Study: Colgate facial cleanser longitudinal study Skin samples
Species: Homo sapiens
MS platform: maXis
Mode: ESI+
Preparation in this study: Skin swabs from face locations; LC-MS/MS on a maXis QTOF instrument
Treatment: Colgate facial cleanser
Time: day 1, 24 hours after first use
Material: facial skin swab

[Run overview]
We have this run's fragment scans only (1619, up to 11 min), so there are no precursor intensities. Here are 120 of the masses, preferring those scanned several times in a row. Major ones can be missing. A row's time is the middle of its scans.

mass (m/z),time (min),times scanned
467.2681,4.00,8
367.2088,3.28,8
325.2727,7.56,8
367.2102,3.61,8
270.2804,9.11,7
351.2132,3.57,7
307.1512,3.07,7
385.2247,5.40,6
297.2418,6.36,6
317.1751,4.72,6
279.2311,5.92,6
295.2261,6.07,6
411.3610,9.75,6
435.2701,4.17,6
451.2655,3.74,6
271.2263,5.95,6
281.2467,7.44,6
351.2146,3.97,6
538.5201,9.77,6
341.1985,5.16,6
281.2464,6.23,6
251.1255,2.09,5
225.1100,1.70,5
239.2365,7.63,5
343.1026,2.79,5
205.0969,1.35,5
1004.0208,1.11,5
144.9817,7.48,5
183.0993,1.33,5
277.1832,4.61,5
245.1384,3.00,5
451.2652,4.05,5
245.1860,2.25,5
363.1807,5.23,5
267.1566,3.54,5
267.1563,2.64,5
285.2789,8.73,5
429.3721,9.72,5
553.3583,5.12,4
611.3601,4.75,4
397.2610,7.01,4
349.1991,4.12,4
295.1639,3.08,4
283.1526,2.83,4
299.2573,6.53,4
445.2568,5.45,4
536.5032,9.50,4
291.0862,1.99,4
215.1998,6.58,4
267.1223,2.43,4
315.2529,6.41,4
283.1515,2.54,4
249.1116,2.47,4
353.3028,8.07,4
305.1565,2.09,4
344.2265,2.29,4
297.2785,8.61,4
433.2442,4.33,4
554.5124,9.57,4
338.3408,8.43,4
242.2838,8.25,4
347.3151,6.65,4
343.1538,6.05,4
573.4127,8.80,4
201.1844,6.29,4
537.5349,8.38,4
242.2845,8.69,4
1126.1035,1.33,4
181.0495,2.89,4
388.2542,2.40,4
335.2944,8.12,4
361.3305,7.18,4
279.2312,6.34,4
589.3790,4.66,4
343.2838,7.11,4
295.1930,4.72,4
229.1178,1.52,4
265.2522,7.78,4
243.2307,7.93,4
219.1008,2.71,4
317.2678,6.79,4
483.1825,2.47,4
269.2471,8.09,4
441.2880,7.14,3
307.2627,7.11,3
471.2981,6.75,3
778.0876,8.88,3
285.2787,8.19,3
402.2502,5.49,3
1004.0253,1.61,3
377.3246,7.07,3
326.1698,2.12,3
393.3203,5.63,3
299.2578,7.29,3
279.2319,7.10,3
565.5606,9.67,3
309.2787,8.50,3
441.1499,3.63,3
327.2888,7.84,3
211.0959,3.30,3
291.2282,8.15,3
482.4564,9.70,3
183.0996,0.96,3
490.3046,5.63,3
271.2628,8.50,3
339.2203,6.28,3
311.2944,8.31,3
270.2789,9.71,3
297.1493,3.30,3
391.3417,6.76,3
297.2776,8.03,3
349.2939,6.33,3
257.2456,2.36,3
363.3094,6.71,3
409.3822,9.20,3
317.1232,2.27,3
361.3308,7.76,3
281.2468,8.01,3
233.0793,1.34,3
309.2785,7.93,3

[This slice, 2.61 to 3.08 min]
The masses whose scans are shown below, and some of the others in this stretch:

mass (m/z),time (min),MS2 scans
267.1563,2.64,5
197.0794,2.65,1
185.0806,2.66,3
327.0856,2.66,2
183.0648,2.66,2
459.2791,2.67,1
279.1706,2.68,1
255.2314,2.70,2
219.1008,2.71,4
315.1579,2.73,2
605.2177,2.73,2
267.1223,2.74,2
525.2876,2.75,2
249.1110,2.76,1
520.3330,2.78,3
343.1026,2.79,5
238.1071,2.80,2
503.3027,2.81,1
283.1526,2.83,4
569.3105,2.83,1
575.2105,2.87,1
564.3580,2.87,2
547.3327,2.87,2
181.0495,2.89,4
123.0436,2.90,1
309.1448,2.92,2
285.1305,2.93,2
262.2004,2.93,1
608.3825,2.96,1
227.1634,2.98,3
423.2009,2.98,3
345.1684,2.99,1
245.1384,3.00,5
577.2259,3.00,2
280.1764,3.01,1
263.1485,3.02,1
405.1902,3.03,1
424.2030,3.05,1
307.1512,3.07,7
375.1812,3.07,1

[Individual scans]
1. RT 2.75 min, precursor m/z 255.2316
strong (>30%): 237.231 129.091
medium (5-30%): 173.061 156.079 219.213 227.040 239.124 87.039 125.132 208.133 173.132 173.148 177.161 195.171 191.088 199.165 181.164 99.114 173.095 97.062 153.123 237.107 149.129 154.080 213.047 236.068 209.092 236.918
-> Tentative composition C16H31O2+. Some main peaks are unassigned, so the spectrum may be mixed.

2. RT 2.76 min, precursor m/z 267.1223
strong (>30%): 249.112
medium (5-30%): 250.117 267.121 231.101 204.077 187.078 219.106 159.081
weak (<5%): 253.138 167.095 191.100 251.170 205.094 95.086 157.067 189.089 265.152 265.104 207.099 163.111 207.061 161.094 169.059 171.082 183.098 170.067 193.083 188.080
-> Tentative composition C14H19O5+. This scan alone may not settle the call.
Fragment ions:
  159.081 C11H11O+ (loss of C3H8O4)
  231.101 C14H15O3+ (loss of 2 H2O)
  249.112 C14H17O4+ (loss of H2O)
  267.121 C14H19O5+ (precursor)

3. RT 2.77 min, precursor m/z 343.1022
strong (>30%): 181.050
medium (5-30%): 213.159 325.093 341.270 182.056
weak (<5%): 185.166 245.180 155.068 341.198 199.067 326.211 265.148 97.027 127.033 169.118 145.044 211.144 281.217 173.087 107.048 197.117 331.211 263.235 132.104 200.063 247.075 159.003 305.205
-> C15H19O9+; most likely C15H18O9 as [M+H]+. No structure assigned.
Fragment ions:
  181.050 C9H9O4+ (loss of C6H10O5)
  325.093 C15H17O8+ (loss of H2O)

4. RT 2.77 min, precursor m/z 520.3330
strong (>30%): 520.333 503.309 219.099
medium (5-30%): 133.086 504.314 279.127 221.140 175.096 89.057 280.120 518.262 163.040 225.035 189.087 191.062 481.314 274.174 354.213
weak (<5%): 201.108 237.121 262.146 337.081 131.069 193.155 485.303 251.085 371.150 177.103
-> Likely undecaethylene glycol, OCCOCCOCCOCCOCCOCCOCCOCCOCCOCCOCCO (C22H46O12, [M+NH4]+). Likely class: Organooxygen compounds. This scan alone may not settle the call.
Structure candidates for C22H46O12 [M+NH4]+, most likely first:
  undecaethylene glycol, OCCOCCOCCOCCOCCOCCOCCOCCOCCOCCOCCO (0.71)
  something else (0.29)
Fragment ions:
  131.069 C6H11O3+
  133.086 C6H13O3+
  163.040 C9H7O3+
  175.096 C8H15O4+
  503.309 C22H47O12+ (loss of NH3)
  520.333 C22H50NO12+ (precursor)

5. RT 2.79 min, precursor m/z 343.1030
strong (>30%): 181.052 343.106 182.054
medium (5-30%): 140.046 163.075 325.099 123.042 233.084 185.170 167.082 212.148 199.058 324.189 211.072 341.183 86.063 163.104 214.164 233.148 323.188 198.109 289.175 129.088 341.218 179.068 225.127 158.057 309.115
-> Ion formula C15H19O9+; adduct and structure open. This scan alone may not settle the call. Some main peaks are unassigned, so the spectrum may be mixed.

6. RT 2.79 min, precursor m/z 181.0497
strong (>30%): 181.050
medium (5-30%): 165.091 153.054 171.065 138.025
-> C9H9O4+; most likely C9H8O4 as [M+H]+. No structure assigned.

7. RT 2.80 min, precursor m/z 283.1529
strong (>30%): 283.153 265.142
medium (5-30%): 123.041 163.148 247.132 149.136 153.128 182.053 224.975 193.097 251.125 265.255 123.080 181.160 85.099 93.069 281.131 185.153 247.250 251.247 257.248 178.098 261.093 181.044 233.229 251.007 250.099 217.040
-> C15H23O5+; most likely C15H22O5 as [M+H]+. No structure assigned.

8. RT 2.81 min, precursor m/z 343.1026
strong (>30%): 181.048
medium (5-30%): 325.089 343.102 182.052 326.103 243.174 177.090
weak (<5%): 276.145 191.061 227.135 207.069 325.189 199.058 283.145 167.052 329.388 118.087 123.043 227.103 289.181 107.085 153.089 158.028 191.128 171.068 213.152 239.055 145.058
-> Tentative composition C15H19O9+.
Fragment ions:
  177.090 C11H13O2+ (loss of C4H6O7)
  181.048 C9H9O4+ (loss of C6H10O5)
  343.102 C15H19O9+ (precursor)

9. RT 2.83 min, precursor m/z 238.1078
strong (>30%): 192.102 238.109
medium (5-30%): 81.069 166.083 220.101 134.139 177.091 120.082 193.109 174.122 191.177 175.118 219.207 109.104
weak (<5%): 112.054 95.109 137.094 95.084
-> Neutral losses: CH2O2 to 192.102. Ranked ion formulas (unconfirmed): C12H16NO4+ 0.89. Top candidate: [M+H]+ of C12H15NO4. Assuming C12H16NO4+: assigned ions: 192.102 C11H14NO2+, 177.091 C11H13O2+, 81.069 C6H9+. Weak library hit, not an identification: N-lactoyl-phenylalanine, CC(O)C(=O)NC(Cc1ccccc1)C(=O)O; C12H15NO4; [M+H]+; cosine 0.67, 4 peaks.

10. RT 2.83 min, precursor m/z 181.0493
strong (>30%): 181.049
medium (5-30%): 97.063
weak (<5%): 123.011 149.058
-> Ion formula C9H9O4+; adduct and structure open. This scan alone may not settle the call.

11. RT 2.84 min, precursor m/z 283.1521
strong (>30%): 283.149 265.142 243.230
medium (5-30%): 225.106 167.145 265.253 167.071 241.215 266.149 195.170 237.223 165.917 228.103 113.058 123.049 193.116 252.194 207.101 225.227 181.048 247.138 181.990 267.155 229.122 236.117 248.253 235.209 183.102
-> Neutral losses: H2O to 265.142, 3 H2O to 229.122.

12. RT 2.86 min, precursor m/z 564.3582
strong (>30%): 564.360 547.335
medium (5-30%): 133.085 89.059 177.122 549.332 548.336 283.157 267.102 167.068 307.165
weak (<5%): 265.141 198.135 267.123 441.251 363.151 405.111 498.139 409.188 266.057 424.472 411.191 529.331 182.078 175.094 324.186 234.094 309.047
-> Likely dodecaethylene glycol, OCCOCCOCCOCCOCCOCCOCCOCCOCCOCCOCCOCCO (C24H50O13, [M+NH4]+). Likely class: Organooxygen compounds. This scan alone may not settle the call.
Structure candidates for C24H50O13 [M+NH4]+, most likely first:
  dodecaethylene glycol, OCCOCCOCCOCCOCCOCCOCCOCCOCCOCCOCCOCCO (0.80)
  something else (0.20)
Fragment ions:
  89.059 C4H9O2+
  133.085 C6H13O3+
  265.141 C15H21O4+
  267.102 C17H15O3+
  267.123 C14H19O5+
  363.151 C12H27O12+
  547.335 C24H51O13+ (loss of NH3)
  564.360 C24H54NO13+ (precursor)

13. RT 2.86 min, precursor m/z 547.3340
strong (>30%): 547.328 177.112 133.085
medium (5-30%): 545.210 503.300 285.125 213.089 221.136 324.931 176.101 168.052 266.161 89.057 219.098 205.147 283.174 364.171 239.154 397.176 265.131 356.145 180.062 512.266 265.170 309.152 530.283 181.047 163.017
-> Elutes with scan 12, and together they fit one molecule, C24H50O13, as [M+NH4]+ there and [M+H]+ here. Likely dodecaethylene glycol, OCCOCCOCCOCCOCCOCCOCCOCCOCCOCCOCCOCCO (C24H50O13, [M+H]+). This scan alone may not settle the call.
Structure candidates for C24H50O13 [M+H]+, most likely first:
  dodecaethylene glycol, OCCOCCOCCOCCOCCOCCOCCOCCOCCOCCOCCOCCO (0.74)
  OCCOCCOCCOCCOCCOCCCCOCCOCCOCCOCCOCCOO (0.03)
  something else (0.23)
Fragment ions:
  133.085 C6H13O3+
  177.112 C8H17O4+
  283.174 C12H27O7+
  547.328 C24H51O13+ (precursor)

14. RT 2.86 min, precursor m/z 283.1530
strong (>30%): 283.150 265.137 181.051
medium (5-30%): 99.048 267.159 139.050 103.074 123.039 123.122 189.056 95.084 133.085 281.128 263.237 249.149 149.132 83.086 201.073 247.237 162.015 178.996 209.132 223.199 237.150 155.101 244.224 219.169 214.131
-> Low-mass fragments fit 83.086 C6H11+.

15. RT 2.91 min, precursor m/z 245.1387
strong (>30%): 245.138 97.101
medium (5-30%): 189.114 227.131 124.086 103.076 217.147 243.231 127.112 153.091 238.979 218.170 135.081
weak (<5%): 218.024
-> Tentative composition C12H21O5+. This scan alone may not settle the call.

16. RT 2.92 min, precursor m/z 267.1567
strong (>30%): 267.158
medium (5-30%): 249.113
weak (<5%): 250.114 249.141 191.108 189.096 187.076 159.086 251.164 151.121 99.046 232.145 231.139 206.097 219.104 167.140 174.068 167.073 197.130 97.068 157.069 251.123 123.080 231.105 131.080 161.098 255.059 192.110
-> Tentative composition C15H23O4+. This scan alone may not settle the call.

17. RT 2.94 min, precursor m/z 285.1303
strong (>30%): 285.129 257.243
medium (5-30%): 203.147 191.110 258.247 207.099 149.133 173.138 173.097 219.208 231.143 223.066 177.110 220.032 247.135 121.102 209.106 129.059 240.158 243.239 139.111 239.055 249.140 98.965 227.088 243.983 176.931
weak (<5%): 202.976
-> Low-mass fragments fit 173.138 C7H17N4O+, 121.102 C9H13+.

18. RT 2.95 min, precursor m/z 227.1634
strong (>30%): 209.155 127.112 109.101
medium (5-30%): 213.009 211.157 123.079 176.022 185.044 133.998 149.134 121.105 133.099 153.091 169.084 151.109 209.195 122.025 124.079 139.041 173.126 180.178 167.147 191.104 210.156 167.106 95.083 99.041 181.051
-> C13H23O3+; most likely C13H22O3 as [M+H]+. No structure assigned.
Structure candidates for C13H22O3 [M+H]+, most likely first:
  6,6-dimethyl-2,5,10-undecanetrione, CC(=O)CCCC(C)(C)C(=O)CCC(C)=O (0.18)
  CC1CC2(C)OC(C)(C1)C1OC(C)(C)OC12 (0.06)
  CC12CCC(O)C(C)(C)C13CCC(C2)OO3 (0.03)
  something else (0.73)
Fragment ions:
  109.101 C8H13+ (loss of C5H10O3)
  123.079 C8H11O+ (loss of C5H12O2)
  127.112 C8H15O+ (loss of C5H8O2)
  149.134 C11H17+ (loss of C2H6O3)
  153.091 C9H13O2+ (loss of C4H10O)
  167.106 C10H15O2+ (loss of C3H8O)
  209.155 C13H21O2+ (loss of H2O)

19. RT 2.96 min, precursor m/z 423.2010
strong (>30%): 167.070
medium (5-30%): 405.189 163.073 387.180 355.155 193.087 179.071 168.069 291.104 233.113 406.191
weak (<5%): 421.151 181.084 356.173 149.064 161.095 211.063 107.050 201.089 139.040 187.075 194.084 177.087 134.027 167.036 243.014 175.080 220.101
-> Tentatively 5,5'-Dimethoxysecoisolariciresinol, COc1cc(CC(CO)C(CO)Cc2cc(OC)c(O)c(OC)c2)cc(OC)c1O (C22H30O8, [M+H]+).
Structure candidates for C22H30O8 [M+H]+, most likely first:
  5,5'-Dimethoxysecoisolariciresinol, COc1cc(CC(CO)C(CO)Cc2cc(OC)c(O)c(OC)c2)cc(OC)c1O (0.54)
  something else (0.46)
Fragment ions:
  107.050 C7H7O+
  161.095 C11H13O+
  167.070 C9H11O3+
  179.071 C10H11O3+
  181.084 C10H13O3+
  187.075 C12H11O2+
  193.087 C11H13O3+
  355.155 C21H23O5+
  387.180 C22H27O6+ (loss of 2 H2O)
  405.189 C22H29O7+ (loss of H2O)

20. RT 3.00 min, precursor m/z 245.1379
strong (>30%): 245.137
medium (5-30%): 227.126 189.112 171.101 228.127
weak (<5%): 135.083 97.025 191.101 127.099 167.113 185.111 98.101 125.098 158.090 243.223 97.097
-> Ion formula C12H21O5+; adduct and structure open. This scan alone may not settle the call.
Fragment ions:
  171.101 C9H15O3+ (loss of C3H6O2)
  189.112 C9H17O4+ (loss of C3H4O)
  227.126 C12H19O4+ (loss of H2O)
  245.137 C12H21O5+ (precursor)

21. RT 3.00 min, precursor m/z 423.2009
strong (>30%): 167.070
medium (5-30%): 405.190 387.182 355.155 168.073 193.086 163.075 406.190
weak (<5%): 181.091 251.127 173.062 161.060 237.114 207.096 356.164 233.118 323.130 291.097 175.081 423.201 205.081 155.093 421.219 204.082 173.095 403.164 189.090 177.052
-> Tentatively 5,5'-Dimethoxysecoisolariciresinol, COc1cc(CC(CO)C(CO)Cc2cc(OC)c(O)c(OC)c2)cc(OC)c1O (C22H30O8, [M+H]+).
Structure candidates for C22H30O8 [M+H]+, most likely first:
  5,5'-Dimethoxysecoisolariciresinol, COc1cc(CC(CO)C(CO)Cc2cc(OC)c(O)c(OC)c2)cc(OC)c1O (0.56)
  something else (0.44)
Fragment ions:
  161.060 C10H9O2+
  163.075 C10H11O2+
  167.070 C9H11O3+
  193.086 C11H13O3+
  251.127 C14H19O4+ (loss of C8H12O4)
  355.155 C21H23O5+
  387.182 C22H27O6+ (loss of 2 H2O)
  405.190 C22H29O7+ (loss of H2O)
  423.201 C22H31O8+ (precursor)

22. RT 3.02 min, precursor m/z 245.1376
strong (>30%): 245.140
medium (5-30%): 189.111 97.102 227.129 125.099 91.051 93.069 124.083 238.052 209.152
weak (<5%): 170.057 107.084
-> Tentative composition C12H21O5+.
Structure candidates for C12H20O5 [M+H]+, most likely first:
  (4-acetyloxy-3,6-dimethyloxan-2-yl)methyl acetate, CC(=O)OCC1OC(C)CC(OC(C)=O)C1C (0.11)
  CC(=O)OCC1OC(C)CC(C)C1OC(C)=O (0.05)
  (3-acetyloxy-2,2,5-trimethyloxan-4-yl) acetate, CC(=O)OC1C(C)COC(C)(C)C1OC(C)=O (0.03)
  something else (0.81)
Fragment ions:
  93.069 C7H9+ (loss of C5H12O5)
  97.102 C7H13+ (loss of C5H8O5)
  189.111 C9H17O4+ (loss of C3H4O)
  227.129 C12H19O4+ (loss of H2O)
  245.140 C12H21O5+ (precursor)

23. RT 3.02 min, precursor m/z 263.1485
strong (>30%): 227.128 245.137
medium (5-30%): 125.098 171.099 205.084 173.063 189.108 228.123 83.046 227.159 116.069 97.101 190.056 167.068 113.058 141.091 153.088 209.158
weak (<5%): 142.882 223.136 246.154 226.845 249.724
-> A weak lead: MG 9:1;O2, C12H22O6, [M+H]+.
Fragment ions:
  97.101 C7H13+ (loss of C5H10O6)
  141.091 C8H13O2+ (loss of C4H10O4)
  227.128 C12H19O4+ (loss of 2 H2O)
  245.137 C12H21O5+ (loss of H2O)

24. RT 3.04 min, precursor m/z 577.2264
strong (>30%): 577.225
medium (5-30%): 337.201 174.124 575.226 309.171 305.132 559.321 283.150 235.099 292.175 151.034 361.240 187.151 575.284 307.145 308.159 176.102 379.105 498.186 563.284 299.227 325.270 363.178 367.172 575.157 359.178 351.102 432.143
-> Tentative composition C27H38NaO12+. This scan alone may not settle the call.

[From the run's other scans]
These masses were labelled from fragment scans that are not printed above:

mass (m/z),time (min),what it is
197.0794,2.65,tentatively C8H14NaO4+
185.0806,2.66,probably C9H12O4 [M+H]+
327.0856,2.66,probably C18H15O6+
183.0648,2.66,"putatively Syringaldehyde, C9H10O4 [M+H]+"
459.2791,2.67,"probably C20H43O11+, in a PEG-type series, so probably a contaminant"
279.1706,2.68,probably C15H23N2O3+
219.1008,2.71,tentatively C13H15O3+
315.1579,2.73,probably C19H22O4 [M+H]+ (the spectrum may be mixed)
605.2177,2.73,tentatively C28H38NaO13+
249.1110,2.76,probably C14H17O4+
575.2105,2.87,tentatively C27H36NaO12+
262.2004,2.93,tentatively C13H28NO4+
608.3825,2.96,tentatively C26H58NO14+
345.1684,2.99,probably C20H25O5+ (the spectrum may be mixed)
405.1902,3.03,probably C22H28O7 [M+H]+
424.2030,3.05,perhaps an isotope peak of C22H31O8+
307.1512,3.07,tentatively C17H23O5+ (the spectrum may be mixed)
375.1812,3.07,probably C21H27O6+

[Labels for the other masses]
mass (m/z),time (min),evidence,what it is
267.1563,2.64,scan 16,tentatively C15H23O4+
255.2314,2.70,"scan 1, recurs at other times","tentatively C16H31O2+ (the spectrum may be mixed) (perhaps background, or a peak's tail)"
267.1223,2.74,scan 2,tentatively C14H19O5+
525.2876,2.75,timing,"probably [M+Na]+ of the molecule that gives 520.3330 (likely undecaethylene glycol), usually a lab contaminant"
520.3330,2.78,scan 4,"likely undecaethylene glycol, C22H46O12 [M+NH4]+, usually a lab contaminant"
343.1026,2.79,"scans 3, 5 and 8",probably C15H18O9 [M+H]+
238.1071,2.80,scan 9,unlabelled
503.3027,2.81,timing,"probably [M+H]+ of the molecule that gives 520.3330 (likely undecaethylene glycol), usually a lab contaminant"
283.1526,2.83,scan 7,probably C15H22O5 [M+H]+
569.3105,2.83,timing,"probably [M+Na]+ of the molecule that gives 547.3327 (likely dodecaethylene glycol), usually a lab contaminant"
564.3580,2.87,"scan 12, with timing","probably [M+NH4]+ of the molecule that gives 547.3327 (likely dodecaethylene glycol), usually a lab contaminant"
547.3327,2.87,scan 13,"likely dodecaethylene glycol, C24H50O13 [M+H]+, usually a lab contaminant"
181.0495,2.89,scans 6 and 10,probably C9H8O4 [M+H]+
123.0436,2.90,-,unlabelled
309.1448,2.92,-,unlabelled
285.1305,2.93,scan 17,unlabelled
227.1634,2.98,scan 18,probably C13H22O3 [M+H]+
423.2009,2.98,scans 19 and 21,"tentatively 5,5'-Dimethoxysecoisolariciresinol, C22H30O8 [M+H]+"
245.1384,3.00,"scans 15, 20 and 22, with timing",probably [M+H-H2O]+ of the molecule that gives 263.1485 (tentatively MG 9:1;O2)
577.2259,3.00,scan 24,tentatively C27H38NaO12+
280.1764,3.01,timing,probably [M+NH4]+ of the molecule that gives 263.1485 (tentatively MG 9:1;O2)
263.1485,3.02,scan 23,"tentatively MG 9:1;O2, C12H22O6 [M+H]+"

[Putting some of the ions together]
- At 2.78 min, 3 masses probably come from one molecule, likely undecaethylene glycol (C22H46O12), usually a lab contaminant: 520.3330 [M+NH4]+, 503.3027 [M+H]+ and 525.2876 [M+Na]+.
- At 2.87 min, 3 masses probably come from one molecule, likely dodecaethylene glycol (C24H50O13), usually a lab contaminant: 547.3327 [M+H]+, 569.3105 [M+Na]+ and 564.3580 [M+NH4]+.
- At 3.02 min, 3 masses probably come from one molecule, tentatively MG 9:1;O2 (C12H22O6): 263.1485 [M+H]+, 280.1764 [M+NH4]+ and 245.1384 [M+H-H2O]+.